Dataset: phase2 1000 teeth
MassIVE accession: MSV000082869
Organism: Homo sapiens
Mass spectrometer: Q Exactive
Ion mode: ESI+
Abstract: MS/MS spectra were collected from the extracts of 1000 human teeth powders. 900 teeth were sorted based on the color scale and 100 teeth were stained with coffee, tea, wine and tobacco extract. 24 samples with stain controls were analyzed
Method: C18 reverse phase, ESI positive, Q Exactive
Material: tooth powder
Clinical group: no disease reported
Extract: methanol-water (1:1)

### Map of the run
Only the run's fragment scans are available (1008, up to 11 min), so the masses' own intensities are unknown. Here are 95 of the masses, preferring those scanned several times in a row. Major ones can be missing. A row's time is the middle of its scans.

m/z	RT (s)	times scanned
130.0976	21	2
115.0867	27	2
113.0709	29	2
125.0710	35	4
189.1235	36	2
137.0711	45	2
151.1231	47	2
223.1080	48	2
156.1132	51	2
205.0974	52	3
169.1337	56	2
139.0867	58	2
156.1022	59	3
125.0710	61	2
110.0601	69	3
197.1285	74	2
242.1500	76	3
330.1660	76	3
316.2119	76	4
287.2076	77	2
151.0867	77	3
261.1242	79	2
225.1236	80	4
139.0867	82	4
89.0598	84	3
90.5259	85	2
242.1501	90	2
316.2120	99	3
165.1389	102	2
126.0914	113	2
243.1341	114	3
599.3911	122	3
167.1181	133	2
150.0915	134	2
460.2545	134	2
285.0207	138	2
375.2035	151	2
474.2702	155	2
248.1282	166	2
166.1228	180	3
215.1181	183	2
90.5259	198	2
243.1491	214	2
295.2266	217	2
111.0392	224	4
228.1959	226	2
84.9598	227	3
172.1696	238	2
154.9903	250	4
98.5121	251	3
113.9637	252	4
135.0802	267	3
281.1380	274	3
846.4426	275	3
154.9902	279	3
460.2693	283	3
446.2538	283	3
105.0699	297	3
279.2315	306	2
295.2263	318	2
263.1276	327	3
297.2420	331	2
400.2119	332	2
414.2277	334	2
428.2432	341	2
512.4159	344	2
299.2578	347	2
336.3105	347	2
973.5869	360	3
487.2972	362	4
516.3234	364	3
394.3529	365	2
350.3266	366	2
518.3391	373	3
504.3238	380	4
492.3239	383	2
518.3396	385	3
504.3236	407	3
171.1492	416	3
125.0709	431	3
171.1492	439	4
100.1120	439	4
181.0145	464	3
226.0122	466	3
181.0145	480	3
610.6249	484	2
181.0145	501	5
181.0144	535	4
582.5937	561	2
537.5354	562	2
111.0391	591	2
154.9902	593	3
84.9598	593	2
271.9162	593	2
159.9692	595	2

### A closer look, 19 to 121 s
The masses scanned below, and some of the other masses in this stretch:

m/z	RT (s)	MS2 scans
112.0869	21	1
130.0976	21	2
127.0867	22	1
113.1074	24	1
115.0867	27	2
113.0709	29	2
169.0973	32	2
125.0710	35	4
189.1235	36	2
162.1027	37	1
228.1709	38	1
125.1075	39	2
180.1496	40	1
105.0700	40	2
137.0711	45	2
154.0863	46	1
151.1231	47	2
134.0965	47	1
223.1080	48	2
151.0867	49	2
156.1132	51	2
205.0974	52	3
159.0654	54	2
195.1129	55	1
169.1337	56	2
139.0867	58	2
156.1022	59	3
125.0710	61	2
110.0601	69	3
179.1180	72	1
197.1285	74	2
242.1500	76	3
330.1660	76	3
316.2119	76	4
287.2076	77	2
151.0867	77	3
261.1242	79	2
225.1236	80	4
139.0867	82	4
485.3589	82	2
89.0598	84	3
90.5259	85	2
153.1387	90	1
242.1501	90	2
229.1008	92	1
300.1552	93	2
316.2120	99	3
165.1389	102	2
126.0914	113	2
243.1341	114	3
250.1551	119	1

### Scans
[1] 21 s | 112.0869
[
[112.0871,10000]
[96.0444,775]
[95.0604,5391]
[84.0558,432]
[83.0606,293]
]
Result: Ion formula C5H10N3+; adduct and structure open. (p = 1.00).
Peak assignments:
- 83.0606 C4H7N2+ (CH3N lost)
- 84.0558 C3H6N3+ (C2H4 lost)
- 95.0604 C5H7N2+ (NH3 lost)
- 112.0871 precursor

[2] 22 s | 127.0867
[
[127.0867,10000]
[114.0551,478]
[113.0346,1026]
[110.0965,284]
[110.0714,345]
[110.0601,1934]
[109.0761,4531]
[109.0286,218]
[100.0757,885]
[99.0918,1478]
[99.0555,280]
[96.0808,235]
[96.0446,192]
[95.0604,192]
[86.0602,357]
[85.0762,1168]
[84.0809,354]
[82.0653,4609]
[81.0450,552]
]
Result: Ion formula C6H11N2O+; adduct and structure open. May be an in-source fragment. (p = 0.99).
Peak assignments:
- 81.0450 C4H5N2+ (C2H6O lost)
- 82.0653 C5H8N+ (CH3NO lost)
- 84.0809 C5H10N+ (HNCO lost)
- 85.0762 C4H9N2+ (C2H2O lost)
- 86.0602 C4H8NO+ (C2H3N lost)
- 95.0604 C5H7N2+ (CH4O lost)
- 96.0446 C5H6NO+ (CH5N lost)
- 99.0555 C4H7N2O+ (C2H4 lost)
- 99.0918 C5H11N2+ (CO lost)
- 100.0757 C5H10NO+ (HCN lost)
- 109.0761 C6H9N2+ (H2O lost)
- 110.0601 C6H8NO+ (NH3 lost)
- 127.0867 precursor

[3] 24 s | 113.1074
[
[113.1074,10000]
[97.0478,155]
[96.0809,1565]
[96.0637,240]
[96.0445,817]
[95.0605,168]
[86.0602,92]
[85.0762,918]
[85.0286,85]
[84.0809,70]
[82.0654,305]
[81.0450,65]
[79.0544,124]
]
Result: C6H13N2+; most likely C6H12N2 as [M+H]+. No structure assigned. (p = 0.92).
Peak assignments:
- 82.0654 C5H8N+ (CH5N lost)
- 84.0809 C5H10N+ (CH3N lost)
- 85.0762 C4H9N2+ (C2H4 lost)
- 96.0809 C6H10N+ (NH3 lost)
- 113.1074 precursor

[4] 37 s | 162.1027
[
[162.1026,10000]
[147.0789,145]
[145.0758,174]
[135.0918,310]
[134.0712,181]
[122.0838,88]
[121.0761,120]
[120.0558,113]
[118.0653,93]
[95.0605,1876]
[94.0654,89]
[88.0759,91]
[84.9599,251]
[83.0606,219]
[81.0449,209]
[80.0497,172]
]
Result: Ion formula C9H12N3+; adduct and structure open. (p = 0.99).
Peak assignments:
- 80.0497 C5H6N+ (C4H6N2 lost)
- 81.0449 C4H5N2+ (C5H7N lost)
- 83.0606 C4H7N2+ (C5H5N lost)
- 94.0654 C6H8N+ (C3H4N2 lost)
- 95.0605 C5H7N2+ (C4H5N lost)
- 118.0653 C8H8N+ (CH4N2 lost)
- 120.0558 C6H6N3+ (C3H6 lost)
- 121.0761 C7H9N2+ (C2H3N lost)
- 134.0712 C7H8N3+ (C2H4 lost)
- 135.0918 C8H11N2+ (HCN lost)
- 145.0758 C9H9N2+ (NH3 lost)
- 162.1026 precursor

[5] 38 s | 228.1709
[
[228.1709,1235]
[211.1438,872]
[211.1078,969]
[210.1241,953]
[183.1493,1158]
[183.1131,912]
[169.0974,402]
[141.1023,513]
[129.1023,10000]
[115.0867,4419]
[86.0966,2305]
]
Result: C11H22N3O2+; most likely C11H21N3O2 as [M+H]+. No structure assigned. (p = 0.81).
Peak assignments:
- 86.0966 C5H12N+
- 115.0867 C5H11N2O+
- 129.1023 C6H13N2O+ (C5H9NO lost)
- 141.1023 C7H13N2O+ (C4H9NO lost)
- 169.0974 C8H13N2O2+ (C3H9N lost)
- 183.1131 C9H15N2O2+ (C2H7N lost)
- 183.1493 C10H19N2O+ (CH3NO lost)
- 211.1438 C11H19N2O2+ (NH3 lost)
- 228.1709 precursor

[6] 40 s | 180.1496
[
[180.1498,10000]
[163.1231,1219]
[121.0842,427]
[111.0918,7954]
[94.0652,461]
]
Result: Ion formula C10H18N3+; adduct and structure open. (p = 0.99).
Peak assignments:
- 94.0652 C6H8N+ (C4H10N2 lost)
- 111.0918 C6H11N2+ (C4H7N lost)
- 163.1231 C10H15N2+ (NH3 lost)
- 180.1498 precursor

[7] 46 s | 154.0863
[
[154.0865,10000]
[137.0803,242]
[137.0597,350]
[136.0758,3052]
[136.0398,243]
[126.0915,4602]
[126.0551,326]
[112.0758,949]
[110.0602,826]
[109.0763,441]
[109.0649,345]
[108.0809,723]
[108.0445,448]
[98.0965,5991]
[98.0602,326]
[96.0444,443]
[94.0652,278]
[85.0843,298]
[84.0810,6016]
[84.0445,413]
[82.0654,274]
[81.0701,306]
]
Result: Ion formula C8H12NO2+; adduct and structure open. (p = 0.98).
Peak assignments:
- 81.0701 C6H9+ (C2H3NO2 lost)
- 82.0654 C5H8N+ (C3H4O2 lost)
- 84.0445 C4H6NO+ (C4H6O lost)
- 84.0810 C5H10N+ (C3H2O2 lost)
- 94.0652 C6H8N+ (C2H4O2 lost)
- 96.0444 C5H6NO+ (C3H6O lost)
- 98.0602 C5H8NO+ (C3H4O lost)
- 98.0965 C6H12N+ (C2O2 lost)
- 108.0445 C6H6NO+ (C2H6O lost)
- 108.0809 C7H10N+ (CH2O2 lost)
- 109.0649 C7H9O+ (CH3NO lost)
- 110.0602 C6H8NO+ (C2H4O lost)
- 112.0758 C6H10NO+ (C2H2O lost)
- 126.0551 C6H8NO2+ (C2H4 lost)
- 126.0915 C7H12NO+ (CO lost)
- 136.0758 C8H10NO+ (H2O lost)
- 137.0597 C8H9O2+ (NH3 lost)
- 154.0865 precursor

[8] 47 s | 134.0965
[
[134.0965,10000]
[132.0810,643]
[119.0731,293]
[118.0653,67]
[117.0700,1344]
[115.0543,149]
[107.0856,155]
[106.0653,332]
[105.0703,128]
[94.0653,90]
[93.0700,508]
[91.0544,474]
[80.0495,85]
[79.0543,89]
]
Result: Ion formula C9H12N+; adduct and structure open. (p = 1.00).
Peak assignments:
- 79.0543 C6H7+ (C3H5N lost)
- 80.0495 C5H6N+ (C4H6 lost)
- 91.0544 C7H7+ (C2H5N lost)
- 93.0700 C7H9+ (C2H3N lost)
- 94.0653 C6H8N+ (C3H4 lost)
- 105.0703 C8H9+ (CH3N lost)
- 106.0653 C7H8N+ (C2H4 lost)
- 107.0856 C8H11+ (HCN lost)
- 117.0700 C9H9+ (NH3 lost)
- 118.0653 C8H8N+ (CH4 lost)
- 134.0965 precursor

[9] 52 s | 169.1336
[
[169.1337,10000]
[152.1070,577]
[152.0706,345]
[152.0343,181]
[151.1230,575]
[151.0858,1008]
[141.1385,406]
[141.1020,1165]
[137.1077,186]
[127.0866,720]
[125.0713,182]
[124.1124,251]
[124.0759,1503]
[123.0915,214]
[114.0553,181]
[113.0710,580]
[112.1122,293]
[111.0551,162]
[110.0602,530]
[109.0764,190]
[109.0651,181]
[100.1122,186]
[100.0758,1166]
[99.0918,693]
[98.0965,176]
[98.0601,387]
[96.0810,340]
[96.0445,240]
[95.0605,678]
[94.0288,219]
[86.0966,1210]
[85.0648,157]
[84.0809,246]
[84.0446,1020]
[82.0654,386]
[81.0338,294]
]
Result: C9H17N2O+; most likely C9H16N2O as [M+H]+. No structure assigned. (p = 0.77).
Peak assignments:
- 81.0338 C5H5O+ (C4H12N2 lost)
- 82.0654 C5H8N+ (C4H9NO lost)
- 84.0446 C4H6NO+ (C5H11N lost)
- 84.0809 C5H10N+ (C4H7NO lost)
- 85.0648 C5H9O+ (C4H8N2 lost)
- 86.0966 C5H12N+ (C4H5NO lost)
- 95.0605 C5H7N2+ (C4H10O lost)
- 96.0445 C5H6NO+ (C4H11N lost)
- 96.0810 C6H10N+ (C3H7NO lost)
- 98.0601 C5H8NO+ (C4H9N lost)
- 98.0965 C6H12N+ (C3H5NO lost)
- 99.0918 C5H11N2+ (C4H6O lost)
- 100.0758 C5H10NO+ (C4H7N lost)
- 100.1122 C6H14N+ (C3H3NO lost)
- 109.0651 C7H9O+ (C2H8N2 lost)
- 109.0764 C6H9N2+ (C3H8O lost)
- 110.0602 C6H8NO+ (C3H9N lost)
- 111.0551 C5H7N2O+ (C4H10 lost)
- 112.1122 C7H14N+ (C2H3NO lost)
- 113.0710 C5H9N2O+ (C4H8 lost)
- 123.0915 C7H11N2+ (C2H6O lost)
- 124.0759 C7H10NO+ (C2H7N lost)
- 124.1124 C8H14N+ (CH3NO lost)
- 125.0713 C6H9N2O+ (C3H8 lost)
- 127.0866 C6H11N2O+ (C3H6 lost)
- 137.1077 C8H13N2+ (CH4O lost)
- 141.1020 C7H13N2O+ (C2H4 lost)
- 141.1385 C8H17N2+ (CO lost)
- 151.1230 C9H15N2+ (H2O lost)
- 152.1070 C9H14NO+ (NH3 lost)
- 169.1337 precursor

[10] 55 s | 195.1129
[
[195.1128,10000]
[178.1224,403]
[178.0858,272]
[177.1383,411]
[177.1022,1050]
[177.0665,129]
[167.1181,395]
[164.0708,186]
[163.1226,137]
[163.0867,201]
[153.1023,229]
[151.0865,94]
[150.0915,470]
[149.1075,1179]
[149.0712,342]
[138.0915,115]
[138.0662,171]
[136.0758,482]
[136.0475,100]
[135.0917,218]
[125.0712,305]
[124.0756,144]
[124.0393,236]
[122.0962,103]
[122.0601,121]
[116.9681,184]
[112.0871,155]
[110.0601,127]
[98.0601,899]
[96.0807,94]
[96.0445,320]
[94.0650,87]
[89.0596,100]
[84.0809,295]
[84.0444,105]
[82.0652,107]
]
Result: Ion formula C10H15N2O2+; adduct and structure open. (p = 0.99).
Peak assignments:
- 82.0652 C5H8N+
- 84.0444 C4H6NO+
- 84.0809 C5H10N+
- 94.0650 C6H8N+
- 96.0445 C5H6NO+ (C5H9NO lost)
- 96.0807 C6H10N+ (C4H5NO2 lost)
- 98.0601 C5H8NO+ (C5H7NO lost)
- 110.0601 C6H8NO+ (C4H7NO lost)
- 122.0601 C7H8NO+ (C3H7NO lost)
- 122.0962 C8H12N+ (C2H3NO2 lost)
- 124.0393 C6H6NO2+ (C4H9N lost)
- 124.0756 C7H10NO+ (C3H5NO lost)
- 125.0712 C6H9N2O+ (C4H6O lost)
- 135.0917 C8H11N2+ (C2H4O2 lost)
- 136.0758 C8H10NO+ (C2H5NO lost)
- 138.0915 C8H12NO+ (C2H3NO lost)
- 149.0712 C8H9N2O+ (C2H6O lost)
- 149.1075 C9H13N2+ (CH2O2 lost)
- 150.0915 C9H12NO+ (CH3NO lost)
- 151.0865 C8H11N2O+ (C2H4O lost)
- 153.1023 C8H13N2O+ (C2H2O lost)
- 163.0867 C9H11N2O+ (CH4O lost)
- 164.0708 C9H10NO2+ (CH5N lost)
- 167.1181 C9H15N2O+ (CO lost)
- 177.1022 C10H13N2O+ (H2O lost)
- 178.0858 C10H12NO2+ (NH3 lost)
- 195.1128 precursor

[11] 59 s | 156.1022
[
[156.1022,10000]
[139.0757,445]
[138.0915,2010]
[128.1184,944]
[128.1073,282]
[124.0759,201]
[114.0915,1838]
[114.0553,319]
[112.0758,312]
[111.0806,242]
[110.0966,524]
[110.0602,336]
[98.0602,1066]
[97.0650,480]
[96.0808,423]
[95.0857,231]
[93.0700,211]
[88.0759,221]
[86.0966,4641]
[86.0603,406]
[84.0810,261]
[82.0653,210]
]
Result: C8H14NO2+; most likely C8H13NO2 as [M+H]+. No structure assigned. (p = 0.88).
Peak assignments:
- 82.0653 C5H8N+ (C3H6O2 lost)
- 84.0810 C5H10N+ (C3H4O2 lost)
- 86.0603 C4H8NO+ (C4H6O lost)
- 86.0966 C5H12N+ (C3H2O2 lost)
- 88.0759 C4H10NO+ (C4H4O lost)
- 93.0700 C7H9+ (CH5NO2 lost)
- 95.0857 C7H11+ (CH3NO2 lost)
- 96.0808 C6H10N+ (C2H4O2 lost)
- 97.0650 C6H9O+ (C2H5NO lost)
- 98.0602 C5H8NO+ (C3H6O lost)
- 110.0602 C6H8NO+ (C2H6O lost)
- 110.0966 C7H12N+ (CH2O2 lost)
- 111.0806 C7H11O+ (CH3NO lost)
- 112.0758 C6H10NO+ (C2H4O lost)
- 114.0553 C5H8NO2+ (C3H6 lost)
- 114.0915 C6H12NO+ (C2H2O lost)
- 124.0759 C7H10NO+ (CH4O lost)
- 128.1073 C7H14NO+ (CO lost)
- 138.0915 C8H12NO+ (H2O lost)
- 139.0757 C8H11O2+ (NH3 lost)
- 156.1022 precursor

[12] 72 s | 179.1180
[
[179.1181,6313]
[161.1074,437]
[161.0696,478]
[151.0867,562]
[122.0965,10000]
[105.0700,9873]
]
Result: Ion formula C10H15N2O+; adduct and structure open. (p = 1.00). Class: Carboxylic acids and derivatives.
Peak assignments:
- 105.0700 C8H9+ (C2H6N2O lost)
- 122.0965 C8H12N+ (C2H3NO lost)
- 151.0867 C8H11N2O+ (C2H4 lost)
- 161.1074 C10H13N2+ (H2O lost)
- 179.1181 precursor

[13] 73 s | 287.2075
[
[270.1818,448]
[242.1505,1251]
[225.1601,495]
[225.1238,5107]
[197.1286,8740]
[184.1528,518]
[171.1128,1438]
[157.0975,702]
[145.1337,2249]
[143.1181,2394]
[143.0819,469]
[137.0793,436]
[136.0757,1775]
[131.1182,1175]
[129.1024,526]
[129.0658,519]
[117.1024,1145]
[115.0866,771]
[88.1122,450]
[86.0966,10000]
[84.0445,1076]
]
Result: Formula C13H26N4O3 ([M+H]+), rings plus double bonds: 3. No structure assigned.
Peak assignments:
- 84.0445 C4H6NO+
- 86.0966 C5H12N+
- 88.1122 C5H14N+
- 115.0866 C5H11N2O+
- 117.1024 C5H13N2O+
- 129.0658 C5H9N2O2+
- 129.1024 C6H13N2O+
- 131.1182 C6H15N2O+
- 136.0757 C8H10NO+
- 143.0819 C6H11N2O2+
- 143.1181 C7H15N2O+
- 145.1337 C7H17N2O+
- 157.0975 C7H13N2O2+
- 171.1128 C8H15N2O2+
- 197.1286 C10H17N2O2+ (C3H10N2O lost)
- 225.1601 C12H21N2O2+ (CH6N2O lost)
- 242.1505 C11H20N3O3+ (C2H7N lost)
- 270.1818 C13H24N3O3+ (NH3 lost)

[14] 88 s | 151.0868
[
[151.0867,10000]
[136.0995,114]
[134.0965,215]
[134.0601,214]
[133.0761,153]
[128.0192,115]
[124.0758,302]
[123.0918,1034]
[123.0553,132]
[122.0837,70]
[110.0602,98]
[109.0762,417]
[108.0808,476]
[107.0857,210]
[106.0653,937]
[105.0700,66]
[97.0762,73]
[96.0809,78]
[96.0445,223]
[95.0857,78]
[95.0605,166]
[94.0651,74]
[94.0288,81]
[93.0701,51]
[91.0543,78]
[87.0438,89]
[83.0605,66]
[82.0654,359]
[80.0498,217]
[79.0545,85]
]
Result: Ion formula C8H11N2O+; adduct and structure open. (p = 0.99).
Peak assignments:
- 79.0545 C6H7+ (C2H4N2O lost)
- 80.0498 C5H6N+ (C3H5NO lost)
- 82.0654 C5H8N+ (C3H3NO lost)
- 83.0605 C4H7N2+ (C4H4O lost)
- 91.0543 C7H7+ (CH4N2O lost)
- 93.0701 C7H9+ (CH2N2O lost)
- 94.0288 C5H4NO+ (C3H7N lost)
- 94.0651 C6H8N+ (C2H3NO lost)
- 95.0605 C5H7N2+ (C3H4O lost)
- 95.0857 C7H11+ (CN2O lost)
- 96.0445 C5H6NO+ (C3H5N lost)
- 96.0809 C6H10N+ (C2HNO lost)
- 97.0762 C5H9N2+ (C3H2O lost)
- 106.0653 C7H8N+ (CH3NO lost)
- 108.0808 C7H10N+ (HNCO lost)
- 109.0762 C6H9N2+ (C2H2O lost)
- 110.0602 C6H8NO+ (C2H3N lost)
- 123.0553 C6H7N2O+ (C2H4 lost)
- 123.0918 C7H11N2+ (CO lost)
- 124.0758 C7H10NO+ (HCN lost)
- 133.0761 C8H9N2+ (H2O lost)
- 134.0601 C8H8NO+ (NH3 lost)
- 151.0867 precursor

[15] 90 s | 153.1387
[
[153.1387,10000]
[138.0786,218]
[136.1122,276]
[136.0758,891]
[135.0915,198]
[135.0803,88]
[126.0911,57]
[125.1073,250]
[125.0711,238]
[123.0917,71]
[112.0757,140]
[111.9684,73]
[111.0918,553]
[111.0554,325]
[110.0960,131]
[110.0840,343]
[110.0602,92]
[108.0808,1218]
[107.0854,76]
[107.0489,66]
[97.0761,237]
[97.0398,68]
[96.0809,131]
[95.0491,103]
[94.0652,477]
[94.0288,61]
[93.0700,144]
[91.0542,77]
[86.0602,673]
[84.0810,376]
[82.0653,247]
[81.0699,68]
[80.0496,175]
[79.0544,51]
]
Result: Ion formula C9H17N2+; adduct and structure open. (p = 1.00).
Peak assignments:
- 79.0544 C6H7+ (C3H10N2 lost)
- 80.0496 C5H6N+ (C4H11N lost)
- 81.0699 C6H9+ (C3H8N2 lost)
- 82.0653 C5H8N+ (C4H9N lost)
- 84.0810 C5H10N+ (C4H7N lost)
- 93.0700 C7H9+ (C2H8N2 lost)
- 94.0652 C6H8N+ (C3H9N lost)
- 96.0809 C6H10N+ (C3H7N lost)
- 97.0761 C5H9N2+ (C4H8 lost)
- 107.0854 C8H11+ (CH6N2 lost)
- 108.0808 C7H10N+ (C2H7N lost)
- 110.0960 C7H12N+ (C2H5N lost)
- 111.0918 C6H11N2+ (C3H6 lost)
- 123.0917 C7H11N2+ (C2H6 lost)
- 125.1073 C7H13N2+ (C2H4 lost)
- 136.1122 C9H14N+ (NH3 lost)
- 153.1387 precursor

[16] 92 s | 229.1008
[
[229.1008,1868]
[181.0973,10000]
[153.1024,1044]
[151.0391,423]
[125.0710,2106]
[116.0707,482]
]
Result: C10H17N2O2S+; most likely C10H16N2O2S as [M+H]+. No structure assigned. (p = 0.99).
Ranked candidates for C10H16N2O2S [M+H]+:
- cyclo(methionylpropyl), CSCCC1NC(=O)C2CCCN2C1=O: 0.47
- something else: 0.53
Peak assignments:
- 116.0707 C5H10NO2+
- 125.0710 C6H9N2O+
- 153.1024 C8H13N2O+ (C2H4OS lost)
- 181.0973 C9H13N2O2+ (CH4S lost)
- 229.1008 precursor

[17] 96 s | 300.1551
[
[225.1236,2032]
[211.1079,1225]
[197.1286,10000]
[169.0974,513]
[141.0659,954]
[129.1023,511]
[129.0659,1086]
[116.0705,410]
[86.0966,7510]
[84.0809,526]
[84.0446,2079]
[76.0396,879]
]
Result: C13H22N3O5+; most likely C13H21N3O5 as [M+H]+. No structure assigned. (p = 0.77).
Peak assignments:
- 76.0396 C2H6NO2+
- 84.0446 C4H6NO+
- 84.0809 C5H10N+
- 86.0966 C5H12N+
- 116.0705 C5H10NO2+
- 129.0659 C5H9N2O2+
- 129.1023 C6H13N2O+
- 141.0659 C6H9N2O2+
- 169.0974 C8H13N2O2+
- 197.1286 C10H17N2O2+
- 211.1079 C10H15N2O3+ (C3H7NO2 lost)
- 225.1236 C11H17N2O3+ (C2H5NO2 lost)

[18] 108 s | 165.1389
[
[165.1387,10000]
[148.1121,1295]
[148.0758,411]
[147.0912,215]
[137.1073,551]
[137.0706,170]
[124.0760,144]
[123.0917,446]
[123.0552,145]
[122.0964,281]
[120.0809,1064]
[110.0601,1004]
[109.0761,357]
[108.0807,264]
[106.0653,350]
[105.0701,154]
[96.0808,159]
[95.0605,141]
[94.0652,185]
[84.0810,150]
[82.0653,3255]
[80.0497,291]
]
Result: C10H17N2+; most likely C10H16N2 as [M+H]+. No structure assigned. (p = 0.77).
Ranked candidates for C10H16N2 [M+H]+:
- C1=C(C2=NCCCC2)CCCN1: 0.10
- something else: 0.90
Peak assignments:
- 80.0497 C5H6N+ (C5H11N lost)
- 82.0653 C5H8N+ (C5H9N lost)
- 84.0810 C5H10N+ (C5H7N lost)
- 94.0652 C6H8N+ (C4H9N lost)
- 95.0605 C5H7N2+ (C5H10 lost)
- 96.0808 C6H10N+ (C4H7N lost)
- 105.0701 C8H9+ (C2H8N2 lost)
- 106.0653 C7H8N+ (C3H9N lost)
- 108.0807 C7H10N+ (C3H7N lost)
- 109.0761 C6H9N2+ (C4H8 lost)
- 120.0809 C8H10N+ (C2H7N lost)
- 122.0964 C8H12N+ (C2H5N lost)
- 123.0917 C7H11N2+ (C3H6 lost)
- 137.1073 C8H13N2+ (C2H4 lost)
- 148.1121 C10H14N+ (NH3 lost)
- 165.1387 precursor

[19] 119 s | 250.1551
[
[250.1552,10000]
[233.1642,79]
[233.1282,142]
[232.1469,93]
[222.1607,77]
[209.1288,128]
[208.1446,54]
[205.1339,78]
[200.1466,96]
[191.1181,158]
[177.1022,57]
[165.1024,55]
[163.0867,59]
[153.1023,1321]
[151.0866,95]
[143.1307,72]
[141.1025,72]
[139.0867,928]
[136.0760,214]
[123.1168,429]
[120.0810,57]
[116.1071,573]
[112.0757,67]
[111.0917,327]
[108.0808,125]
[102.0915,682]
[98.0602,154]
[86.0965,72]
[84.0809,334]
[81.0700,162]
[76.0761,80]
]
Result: C13H20N3O2+; most likely C13H19N3O2 as [M+H]+. No structure assigned. (p = 0.93).
Peak assignments:
- 76.0761 C3H10NO+
- 81.0700 C6H9+
- 84.0809 C5H10N+
- 86.0965 C5H12N+
- 98.0602 C5H8NO+
- 102.0915 C5H12NO+
- 108.0808 C7H10N+
- 111.0917 C6H11N2+
- 112.0757 C6H10NO+
- 116.1071 C6H14NO+
- 120.0810 C8H10N+
- 123.1168 C9H15+
- 136.0760 C8H10NO+
- 139.0867 C7H11N2O+
- 141.1025 C7H13N2O+
- 151.0866 C8H11N2O+ (C5H9NO lost)
- 153.1023 C8H13N2O+ (C5H7NO lost)
- 163.0867 C9H11N2O+ (C4H9NO lost)
- 165.1024 C9H13N2O+ (C4H7NO lost)
- 177.1022 C10H13N2O+ (C3H7NO lost)
- 191.1181 C11H15N2O+ (C2H5NO lost)
- 205.1339 C12H17N2O+ (CH3NO lost)
- 208.1446 C11H18N3O+ (C2H2O lost)
- 209.1288 C11H17N2O2+ (C2H3N lost)
- 222.1607 C12H20N3O+ (CO lost)
- 233.1282 C13H17N2O2+ (NH3 lost)
- 250.1552 precursor

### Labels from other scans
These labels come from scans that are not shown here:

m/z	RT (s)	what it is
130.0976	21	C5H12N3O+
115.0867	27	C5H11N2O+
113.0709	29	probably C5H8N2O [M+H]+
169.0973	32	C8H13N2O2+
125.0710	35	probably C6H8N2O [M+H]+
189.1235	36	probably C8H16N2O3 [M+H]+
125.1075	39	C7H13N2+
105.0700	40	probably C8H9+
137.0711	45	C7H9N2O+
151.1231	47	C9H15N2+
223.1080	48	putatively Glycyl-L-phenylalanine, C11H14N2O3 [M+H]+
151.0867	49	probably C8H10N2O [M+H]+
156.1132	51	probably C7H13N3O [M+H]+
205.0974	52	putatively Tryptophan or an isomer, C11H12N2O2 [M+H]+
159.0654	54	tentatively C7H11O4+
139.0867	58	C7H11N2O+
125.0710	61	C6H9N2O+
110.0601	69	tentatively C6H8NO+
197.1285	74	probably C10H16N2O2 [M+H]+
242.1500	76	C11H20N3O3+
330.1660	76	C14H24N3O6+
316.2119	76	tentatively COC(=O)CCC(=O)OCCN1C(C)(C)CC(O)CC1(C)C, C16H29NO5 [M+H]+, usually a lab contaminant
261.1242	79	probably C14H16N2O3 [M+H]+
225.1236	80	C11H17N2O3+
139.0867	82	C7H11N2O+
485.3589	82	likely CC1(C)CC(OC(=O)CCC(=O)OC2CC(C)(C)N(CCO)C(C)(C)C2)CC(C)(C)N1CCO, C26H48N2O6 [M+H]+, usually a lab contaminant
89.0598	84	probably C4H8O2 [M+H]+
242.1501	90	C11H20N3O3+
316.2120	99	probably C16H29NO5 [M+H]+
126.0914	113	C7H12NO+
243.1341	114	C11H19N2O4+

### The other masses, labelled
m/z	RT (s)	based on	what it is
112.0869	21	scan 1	C5H10N3+
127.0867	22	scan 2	C6H11N2O+
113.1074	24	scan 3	probably C6H12N2 [M+H]+
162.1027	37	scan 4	C9H12N3+
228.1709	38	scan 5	probably C11H21N3O2 [M+H]+
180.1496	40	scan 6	C10H18N3+
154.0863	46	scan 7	C8H12NO2+
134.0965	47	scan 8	C9H12N+
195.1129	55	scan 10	C10H15N2O2+
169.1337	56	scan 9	probably C9H16N2O [M+H]+
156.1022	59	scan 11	probably C8H13NO2 [M+H]+
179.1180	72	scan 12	C10H15N2O+
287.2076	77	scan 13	probably C13H26N4O3 [M+H]+
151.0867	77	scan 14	C8H11N2O+
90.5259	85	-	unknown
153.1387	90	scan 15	C9H17N2+
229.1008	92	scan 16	probably C10H16N2O2S [M+H]+
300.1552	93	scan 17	probably C13H21N3O5 [M+H]+
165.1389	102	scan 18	probably C10H16N2 [M+H]+
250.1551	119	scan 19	probably C13H19N3O2 [M+H]+